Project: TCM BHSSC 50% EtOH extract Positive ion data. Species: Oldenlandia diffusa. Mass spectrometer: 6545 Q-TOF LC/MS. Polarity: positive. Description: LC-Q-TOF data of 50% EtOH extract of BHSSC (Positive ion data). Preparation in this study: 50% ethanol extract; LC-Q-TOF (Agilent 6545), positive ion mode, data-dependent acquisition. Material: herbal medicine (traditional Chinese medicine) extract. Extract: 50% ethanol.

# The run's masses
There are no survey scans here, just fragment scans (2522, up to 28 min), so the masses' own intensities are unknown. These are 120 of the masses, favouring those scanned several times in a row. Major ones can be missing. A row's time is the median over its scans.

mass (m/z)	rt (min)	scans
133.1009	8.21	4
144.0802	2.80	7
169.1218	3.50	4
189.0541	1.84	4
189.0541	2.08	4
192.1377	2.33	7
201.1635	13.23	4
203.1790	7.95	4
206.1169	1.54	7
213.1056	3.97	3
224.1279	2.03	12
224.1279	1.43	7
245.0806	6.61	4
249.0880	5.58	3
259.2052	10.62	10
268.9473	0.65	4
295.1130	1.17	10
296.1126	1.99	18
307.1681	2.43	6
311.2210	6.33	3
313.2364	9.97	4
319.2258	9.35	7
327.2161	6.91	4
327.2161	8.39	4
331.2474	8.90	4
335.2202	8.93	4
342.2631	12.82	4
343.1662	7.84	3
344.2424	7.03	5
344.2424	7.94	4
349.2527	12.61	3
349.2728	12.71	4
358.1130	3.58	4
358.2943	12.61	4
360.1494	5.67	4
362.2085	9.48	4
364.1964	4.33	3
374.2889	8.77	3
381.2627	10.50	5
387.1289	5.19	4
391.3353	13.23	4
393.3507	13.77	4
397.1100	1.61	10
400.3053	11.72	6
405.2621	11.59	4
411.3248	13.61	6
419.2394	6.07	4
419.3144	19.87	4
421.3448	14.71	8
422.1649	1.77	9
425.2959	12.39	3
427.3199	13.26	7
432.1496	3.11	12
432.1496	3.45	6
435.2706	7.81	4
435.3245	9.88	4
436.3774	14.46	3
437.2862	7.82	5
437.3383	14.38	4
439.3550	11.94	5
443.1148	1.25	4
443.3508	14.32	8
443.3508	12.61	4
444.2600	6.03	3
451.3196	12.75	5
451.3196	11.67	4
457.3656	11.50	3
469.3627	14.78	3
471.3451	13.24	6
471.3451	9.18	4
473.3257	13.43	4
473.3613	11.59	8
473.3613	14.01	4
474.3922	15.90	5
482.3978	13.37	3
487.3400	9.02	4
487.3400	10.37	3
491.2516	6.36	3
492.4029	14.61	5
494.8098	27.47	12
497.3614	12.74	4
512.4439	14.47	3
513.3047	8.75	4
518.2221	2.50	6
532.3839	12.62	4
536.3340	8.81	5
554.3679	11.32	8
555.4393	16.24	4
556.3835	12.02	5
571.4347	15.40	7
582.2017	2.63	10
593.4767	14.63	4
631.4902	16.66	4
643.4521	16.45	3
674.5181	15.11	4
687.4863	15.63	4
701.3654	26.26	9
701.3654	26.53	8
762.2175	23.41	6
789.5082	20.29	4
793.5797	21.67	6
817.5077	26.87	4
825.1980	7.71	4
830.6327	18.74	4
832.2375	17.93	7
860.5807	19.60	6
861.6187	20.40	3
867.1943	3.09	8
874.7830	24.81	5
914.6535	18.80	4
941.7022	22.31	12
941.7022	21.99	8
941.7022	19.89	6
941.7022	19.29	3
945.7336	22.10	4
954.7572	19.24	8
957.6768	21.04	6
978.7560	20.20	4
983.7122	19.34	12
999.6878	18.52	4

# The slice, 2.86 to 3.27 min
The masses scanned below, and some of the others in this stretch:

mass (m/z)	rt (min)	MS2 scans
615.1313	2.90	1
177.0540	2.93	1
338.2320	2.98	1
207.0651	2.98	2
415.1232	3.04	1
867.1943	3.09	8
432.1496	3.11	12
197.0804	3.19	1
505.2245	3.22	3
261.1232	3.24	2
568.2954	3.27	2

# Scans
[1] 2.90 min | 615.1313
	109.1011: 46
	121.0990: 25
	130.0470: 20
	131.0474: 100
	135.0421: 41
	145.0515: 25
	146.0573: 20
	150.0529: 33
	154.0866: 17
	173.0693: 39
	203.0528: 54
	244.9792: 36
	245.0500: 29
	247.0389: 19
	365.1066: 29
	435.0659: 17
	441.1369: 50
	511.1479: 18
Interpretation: Mass differences fit C6H12O6 to 435.0659. Fragments with one fitting formula: 154.0866 C8H12NO2+, 109.1011 C8H13+.

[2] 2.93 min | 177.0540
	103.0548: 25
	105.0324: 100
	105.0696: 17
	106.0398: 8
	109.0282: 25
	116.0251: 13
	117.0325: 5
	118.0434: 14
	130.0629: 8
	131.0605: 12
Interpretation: Ion formula C10H9O3+; adduct and structure open. Confidence 0.99.
Peak formulas, by exact mass:
- 103.0548 C8H7+ (C2H2O3 lost)
- 105.0324 C7H5O+ (C3H4O2 lost)
- 105.0696 C8H9+ (C2O3 lost)
- 109.0282 C6H5O2+ (C4H4O lost)
- 117.0325 C8H5O+ (C2H4O2 lost)

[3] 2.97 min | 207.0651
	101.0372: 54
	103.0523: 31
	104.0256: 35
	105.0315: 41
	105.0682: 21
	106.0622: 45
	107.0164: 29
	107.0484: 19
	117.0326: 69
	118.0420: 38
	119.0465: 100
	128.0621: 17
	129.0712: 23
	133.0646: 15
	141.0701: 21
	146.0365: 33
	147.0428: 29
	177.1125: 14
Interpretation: Ion formula C11H11O4+; adduct and structure open. Confidence 0.95.
Peak formulas, by exact mass:
- 101.0372 C8H5+ (C3H6O4 lost)
- 105.0682 C8H9+ (C3H2O4 lost)
- 107.0484 C7H7O+ (C4H4O3 lost)
- 117.0326 C8H5O+ (C3H6O3 lost)
- 133.0646 C9H9O+ (C2H2O3 lost)
- 147.0428 C9H7O2+ (C2H4O2 lost)
Candidates for C11H10O4 [M+H]+, with the chance of each:
- 4-methoxycarbonylcubane-1-carboxylic acid, COC(=O)C12C3C4C1C1C2C3C41C(=O)O (0.36)
- 3-(4-hydroxy-3,5-dimethoxyphenyl)prop-2-ynal, COc1cc(C#CC=O)cc(OC)c1O (0.05)
- 3-Methoxy-4,5-methylenedioxycinnamaldehyde, COc1cc(C=CC=O)cc2c1OCO2 (0.04)
- not listed (0.55)

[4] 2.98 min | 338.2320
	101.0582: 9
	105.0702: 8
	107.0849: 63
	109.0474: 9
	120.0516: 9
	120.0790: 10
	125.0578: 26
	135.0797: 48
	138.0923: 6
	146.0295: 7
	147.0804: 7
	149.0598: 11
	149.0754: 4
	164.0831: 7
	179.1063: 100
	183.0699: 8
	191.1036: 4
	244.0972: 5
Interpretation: Ion formula probably C19H32NO4+. Confidence 0.59.
Peak formulas, by exact mass:
- 101.0582 C5H9O2+
- 105.0702 C8H9+
- 107.0849 C8H11+
- 120.0790 C8H10N+
- 135.0797 C9H11O+
- 147.0804 C10H11O+ (C9H21NO3 lost)
- 149.0598 C9H9O2+ (C10H23NO2 lost)
- 179.1063 C11H15O2+ (C8H17NO2 lost)

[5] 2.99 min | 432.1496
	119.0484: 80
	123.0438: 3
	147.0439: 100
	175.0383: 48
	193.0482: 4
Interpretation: Tentatively asperuloside, CC(=O)OCC1=CC2OC(=O)C3=COC(OC4OC(CO)C(O)C(O)C4O)C1C32 or a related isomer (C18H22O11, [M+NH4]+). Confidence 0.57.
Peak formulas, by exact mass:
- 119.0484 C8H7O+
- 147.0439 C9H7O2+
- 175.0383 C10H7O3+

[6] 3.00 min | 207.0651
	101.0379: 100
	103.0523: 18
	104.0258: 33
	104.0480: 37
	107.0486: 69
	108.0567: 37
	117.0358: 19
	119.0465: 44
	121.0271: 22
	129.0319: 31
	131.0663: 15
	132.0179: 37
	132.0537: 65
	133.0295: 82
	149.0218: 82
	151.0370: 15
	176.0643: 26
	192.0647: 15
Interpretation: Ion C11H11O4+, likely [M+H]+ of C11H10O4; structure open. Confidence 0.81.
Peak formulas, by exact mass:
- 101.0379 C8H5+ (C3H6O4 lost)
- 107.0486 C7H7O+ (C4H4O3 lost)
- 121.0271 C7H5O2+ (C4H6O2 lost)
- 129.0319 C9H5O+ (C2H6O3 lost)
- 149.0218 C8H5O3+ (C3H6O lost)
- 151.0370 C8H7O3+ (C3H4O lost)

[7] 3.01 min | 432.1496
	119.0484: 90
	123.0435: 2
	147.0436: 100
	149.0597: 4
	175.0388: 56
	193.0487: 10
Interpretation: Tentatively asperuloside, CC(=O)OCC1=CC2OC(=O)C3=COC(OC4OC(CO)C(O)C(O)C4O)C1C32 or a related isomer (C18H22O11, [M+NH4]+). Confidence 0.57.
Peak formulas, by exact mass:
- 119.0484 C8H7O+
- 147.0436 C9H7O2+
- 149.0597 C9H9O2+
- 175.0388 C10H7O3+
- 193.0487 C10H9O4+

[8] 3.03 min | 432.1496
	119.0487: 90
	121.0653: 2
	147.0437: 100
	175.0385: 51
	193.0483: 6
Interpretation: Tentatively asperuloside, CC(=O)OCC1=CC2OC(=O)C3=COC(OC4OC(CO)C(O)C(O)C4O)C1C32 or a related isomer (C18H22O11, [M+NH4]+). Confidence 0.57.
Peak formulas, by exact mass:
- 119.0487 C8H7O+
- 147.0437 C9H7O2+
- 175.0385 C10H7O3+
- 193.0483 C10H9O4+

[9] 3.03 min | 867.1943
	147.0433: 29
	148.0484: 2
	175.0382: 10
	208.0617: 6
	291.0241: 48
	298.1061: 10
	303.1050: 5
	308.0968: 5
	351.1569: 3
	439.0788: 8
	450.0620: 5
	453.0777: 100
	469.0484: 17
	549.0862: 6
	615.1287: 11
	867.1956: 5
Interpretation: Elutes with scan 5, and together they fit one molecule, C18H22O11, as [M+NH4]+ there and [2M+K]+ here. So this ion is probably C36H44KO22+.
Peak formulas, by exact mass:
- 147.0433 C9H7O2+
- 175.0382 C10H7O3+
- 291.0241 C12H12KO6+
- 303.1050 C13H19O8+
- 867.1956 C36H44KO22+ (precursor)

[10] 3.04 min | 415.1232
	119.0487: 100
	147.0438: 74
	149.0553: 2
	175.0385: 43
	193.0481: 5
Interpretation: Appears at about the same time as scan 5, and the two masses fit one molecule, C18H22O11, as [M+NH4]+ there and [M+H]+ here. That would make the ion C18H23O11+.
Peak formulas, by exact mass:
- 119.0487 C8H7O+
- 147.0438 C9H7O2+
- 175.0385 C10H7O3+
- 193.0481 C10H9O4+

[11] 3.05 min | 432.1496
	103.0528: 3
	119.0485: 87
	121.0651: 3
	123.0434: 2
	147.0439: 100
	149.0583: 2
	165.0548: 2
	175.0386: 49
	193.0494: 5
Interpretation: Tentatively asperuloside, CC(=O)OCC1=CC2OC(=O)C3=COC(OC4OC(CO)C(O)C(O)C4O)C1C32 or a related isomer (C18H22O11, [M+NH4]+). Confidence 0.57.
Peak formulas, by exact mass:
- 119.0485 C8H7O+
- 147.0439 C9H7O2+
- 175.0386 C10H7O3+
- 193.0494 C10H9O4+

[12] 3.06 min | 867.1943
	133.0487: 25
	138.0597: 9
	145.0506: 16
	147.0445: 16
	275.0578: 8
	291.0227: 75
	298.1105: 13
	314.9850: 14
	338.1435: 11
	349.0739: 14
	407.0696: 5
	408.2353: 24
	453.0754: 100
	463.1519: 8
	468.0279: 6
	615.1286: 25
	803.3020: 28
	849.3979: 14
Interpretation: Comes out with scan 5, and together they fit one molecule, C18H22O11, as [M+NH4]+ there and [2M+K]+ here. The ion is then C36H44KO22+.
Peak formulas, by exact mass:
- 133.0487 C5H9O4+
- 147.0445 C9H7O2+
- 275.0578 C7H15O11+
- 349.0739 C13H17O11+

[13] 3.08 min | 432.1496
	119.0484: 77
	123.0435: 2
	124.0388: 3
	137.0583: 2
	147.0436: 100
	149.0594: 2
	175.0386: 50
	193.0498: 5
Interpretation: Tentatively asperuloside, CC(=O)OCC1=CC2OC(=O)C3=COC(OC4OC(CO)C(O)C(O)C4O)C1C32 or a related isomer (C18H22O11, [M+NH4]+). Confidence 0.57.
Peak formulas, by exact mass:
- 119.0484 C8H7O+
- 147.0436 C9H7O2+
- 175.0386 C10H7O3+
- 193.0498 C10H9O4+

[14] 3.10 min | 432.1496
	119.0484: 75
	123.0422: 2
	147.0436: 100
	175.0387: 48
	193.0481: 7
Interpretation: Tentatively asperuloside, CC(=O)OCC1=CC2OC(=O)C3=COC(OC4OC(CO)C(O)C(O)C4O)C1C32 or a related isomer (C18H22O11, [M+NH4]+). Confidence 0.57.
Peak formulas, by exact mass:
- 119.0484 C8H7O+
- 147.0436 C9H7O2+
- 175.0387 C10H7O3+
- 193.0481 C10H9O4+

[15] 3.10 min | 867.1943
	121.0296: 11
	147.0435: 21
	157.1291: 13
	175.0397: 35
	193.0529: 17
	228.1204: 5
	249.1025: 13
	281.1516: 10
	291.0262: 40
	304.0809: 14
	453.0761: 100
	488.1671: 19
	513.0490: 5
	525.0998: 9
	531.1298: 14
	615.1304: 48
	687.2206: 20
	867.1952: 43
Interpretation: Appears at about the same time as scan 5, and the two masses fit one molecule, C18H22O11, as [M+NH4]+ there and [2M+K]+ here. The ion is then C36H44KO22+.
Peak formulas, by exact mass:
- 147.0435 C9H7O2+
- 175.0397 C10H7O3+
- 249.1025 C16H18K+
- 687.2206 C34H39O15+ (C2H5KO7 lost)
- 867.1952 C36H44KO22+ (precursor)

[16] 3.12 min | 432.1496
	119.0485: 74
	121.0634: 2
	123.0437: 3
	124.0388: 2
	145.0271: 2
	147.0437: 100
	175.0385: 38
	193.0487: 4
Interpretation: Tentatively asperuloside, CC(=O)OCC1=CC2OC(=O)C3=COC(OC4OC(CO)C(O)C(O)C4O)C1C32 or a related isomer (C18H22O11, [M+NH4]+). Confidence 0.57.
Peak formulas, by exact mass:
- 119.0485 C8H7O+
- 147.0437 C9H7O2+
- 175.0385 C10H7O3+

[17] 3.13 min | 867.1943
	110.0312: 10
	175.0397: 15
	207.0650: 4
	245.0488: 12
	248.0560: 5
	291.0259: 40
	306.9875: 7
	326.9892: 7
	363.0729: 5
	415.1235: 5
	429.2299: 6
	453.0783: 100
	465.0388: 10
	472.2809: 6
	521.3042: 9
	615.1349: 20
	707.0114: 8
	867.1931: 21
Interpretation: Elutes with scan 5, and the two masses fit one molecule, C18H22O11, as [M+NH4]+ there and [2M+K]+ here. That would make the ion C36H44KO22+.
Peak formulas, by exact mass:
- 175.0397 C10H7O3+
- 207.0650 C11H11O4+
- 245.0488 C6H13O10+
- 867.1931 C36H44KO22+ (precursor)

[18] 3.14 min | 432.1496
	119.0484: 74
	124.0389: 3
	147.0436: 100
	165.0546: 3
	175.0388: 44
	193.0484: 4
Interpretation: Tentatively asperuloside, CC(=O)OCC1=CC2OC(=O)C3=COC(OC4OC(CO)C(O)C(O)C4O)C1C32 or a related isomer (C18H22O11, [M+NH4]+). Confidence 0.57.
Peak formulas, by exact mass:
- 119.0484 C8H7O+
- 147.0436 C9H7O2+
- 175.0388 C10H7O3+
- 193.0484 C10H9O4+

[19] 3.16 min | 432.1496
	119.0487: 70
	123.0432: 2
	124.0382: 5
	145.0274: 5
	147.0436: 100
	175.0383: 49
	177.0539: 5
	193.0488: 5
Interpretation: Tentatively asperuloside, CC(=O)OCC1=CC2OC(=O)C3=COC(OC4OC(CO)C(O)C(O)C4O)C1C32 or a related isomer (C18H22O11, [M+NH4]+). Confidence 0.57.
Peak formulas, by exact mass:
- 119.0487 C8H7O+
- 145.0274 C9H5O2+
- 147.0436 C9H7O2+
- 175.0383 C10H7O3+
- 177.0539 C10H9O3+
- 193.0488 C10H9O4+

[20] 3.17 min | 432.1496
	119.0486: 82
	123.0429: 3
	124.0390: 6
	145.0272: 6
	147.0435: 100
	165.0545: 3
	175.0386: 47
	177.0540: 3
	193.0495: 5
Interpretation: Tentatively asperuloside, CC(=O)OCC1=CC2OC(=O)C3=COC(OC4OC(CO)C(O)C(O)C4O)C1C32 or a related isomer (C18H22O11, [M+NH4]+). Confidence 0.57.
Peak formulas, by exact mass:
- 119.0486 C8H7O+
- 145.0272 C9H5O2+
- 147.0435 C9H7O2+
- 175.0386 C10H7O3+
- 193.0495 C10H9O4+

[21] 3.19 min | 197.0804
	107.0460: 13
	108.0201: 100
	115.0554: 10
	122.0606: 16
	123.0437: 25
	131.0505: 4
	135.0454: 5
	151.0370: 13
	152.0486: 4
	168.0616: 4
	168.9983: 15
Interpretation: Ion C10H13O4+, likely [M+H]+ of C10H12O4; structure open. Confidence 0.79.
Peak formulas, by exact mass:
- 123.0437 C7H7O2+ (C3H6O2 lost)
- 151.0370 C8H7O3+ (C2H6O lost)
Candidates for C10H12O4 [M+H]+, with the chance of each:
- CCOC(=O)CC1(O)C=CC(=O)C=C1 (0.08)
- ethyl (E)-3-(5-methoxyfuran-2-yl)prop-2-enoate, CCOC(=O)C=Cc1ccc(OC)o1 (0.04)
- 3-ethoxy-6-hydroxy-2-methylbenzoic acid, CCOc1ccc(O)c(C(=O)O)c1C (0.04)
- ethyl 2-hydroxy-4-methoxybenzoate, CCOC(=O)c1ccc(OC)cc1O (0.03)
- not listed (0.81)

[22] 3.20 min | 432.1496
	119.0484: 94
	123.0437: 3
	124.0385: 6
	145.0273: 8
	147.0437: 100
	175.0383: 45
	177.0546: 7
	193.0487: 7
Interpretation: Tentatively asperuloside, CC(=O)OCC1=CC2OC(=O)C3=COC(OC4OC(CO)C(O)C(O)C4O)C1C32 or a related isomer (C18H22O11, [M+NH4]+). Confidence 0.56.
Peak formulas, by exact mass:
- 119.0484 C8H7O+
- 145.0273 C9H5O2+
- 147.0437 C9H7O2+
- 175.0383 C10H7O3+
- 177.0546 C10H9O3+
- 193.0487 C10H9O4+

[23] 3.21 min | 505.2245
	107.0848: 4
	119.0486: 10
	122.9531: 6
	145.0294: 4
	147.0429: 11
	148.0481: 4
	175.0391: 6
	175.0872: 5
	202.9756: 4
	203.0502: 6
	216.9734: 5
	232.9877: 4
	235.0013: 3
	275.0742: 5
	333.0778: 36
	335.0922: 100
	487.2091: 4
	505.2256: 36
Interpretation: Ion formula probably C21H38NaO12+. Confidence 0.79.
Peak formulas, by exact mass:
- 119.0486 C8H7O+
- 147.0429 C9H7O2+
- 175.0391 C10H7O3+
- 333.0778 C11H18NaO10+ (C10H20O2 lost)
- 335.0922 C11H20NaO10+ (C10H18O2 lost)
- 487.2091 C21H36NaO11+ (H2O lost)
- 505.2256 C21H38NaO12+ (precursor)

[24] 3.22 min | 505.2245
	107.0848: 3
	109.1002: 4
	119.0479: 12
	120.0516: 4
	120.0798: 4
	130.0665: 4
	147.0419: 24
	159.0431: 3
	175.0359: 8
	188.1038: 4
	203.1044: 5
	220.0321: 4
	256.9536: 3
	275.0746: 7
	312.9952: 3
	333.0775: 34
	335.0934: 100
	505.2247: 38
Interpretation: Ion formula probably C21H38NaO12+. Confidence 0.80.
Peak formulas, by exact mass:
- 109.1002 C8H13+
- 119.0479 C8H7O+
- 147.0419 C7H8NaO2+
- 333.0775 C11H18NaO10+ (C10H20O2 lost)
- 505.2247 C21H38NaO12+ (precursor)

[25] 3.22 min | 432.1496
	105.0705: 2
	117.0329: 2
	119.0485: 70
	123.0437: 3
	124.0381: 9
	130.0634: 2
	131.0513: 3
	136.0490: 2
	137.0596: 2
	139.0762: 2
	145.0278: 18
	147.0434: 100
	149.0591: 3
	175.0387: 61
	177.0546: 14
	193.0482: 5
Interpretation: Tentatively asperuloside, CC(=O)OCC1=CC2OC(=O)C3=COC(OC4OC(CO)C(O)C(O)C4O)C1C32 or a related isomer (C18H22O11, [M+NH4]+). Confidence 0.56.
Peak formulas, by exact mass:
- 119.0485 C8H7O+
- 145.0278 C9H5O2+
- 147.0434 C9H7O2+
- 175.0387 C10H7O3+
- 177.0546 C10H9O3+
- 193.0482 C10H9O4+

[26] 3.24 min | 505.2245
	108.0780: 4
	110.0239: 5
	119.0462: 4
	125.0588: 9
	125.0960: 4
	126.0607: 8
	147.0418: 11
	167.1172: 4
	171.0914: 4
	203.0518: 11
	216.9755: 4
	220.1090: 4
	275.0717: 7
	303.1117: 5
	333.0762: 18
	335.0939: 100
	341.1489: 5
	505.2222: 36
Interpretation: Ion formula probably C21H38NaO12+. Confidence 0.59.
Peak formulas, by exact mass:
- 119.0462 C6H8NaO+
- 125.0588 C7H9O2+
- 147.0418 C7H8NaO2+
- 203.0518 C6H12NaO6+
- 333.0762 C11H18NaO10+ (C10H20O2 lost)
- 505.2222 C21H38NaO12+ (precursor)

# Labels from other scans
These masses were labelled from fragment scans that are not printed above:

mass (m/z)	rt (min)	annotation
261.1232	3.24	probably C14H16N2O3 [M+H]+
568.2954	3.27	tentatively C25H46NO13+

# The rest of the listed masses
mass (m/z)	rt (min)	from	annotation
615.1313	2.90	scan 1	unlabelled
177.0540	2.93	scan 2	C10H9O3+
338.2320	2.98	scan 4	tentatively C19H32NO4+
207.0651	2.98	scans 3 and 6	probably C11H10O4 [M+H]+
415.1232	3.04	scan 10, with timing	probably [M+H]+ of the molecule that gives 432.1496 (tentatively asperuloside or an isomer)
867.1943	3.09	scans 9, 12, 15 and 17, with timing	probably [2M+K]+ of the molecule that gives 432.1496 (tentatively asperuloside or an isomer)
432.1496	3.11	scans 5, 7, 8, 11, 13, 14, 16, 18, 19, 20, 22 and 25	tentatively asperuloside or an isomer, C18H22O11 [M+NH4]+
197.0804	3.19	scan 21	probably C10H12O4 [M+H]+
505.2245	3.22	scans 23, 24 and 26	tentatively C21H38NaO12+

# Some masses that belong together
- At 3.11 min, 3 masses probably come from one molecule, tentatively asperuloside or an isomer (C18H22O11): 432.1496 [M+NH4]+, 415.1232 [M+H]+ and 867.1943 [2M+K]+.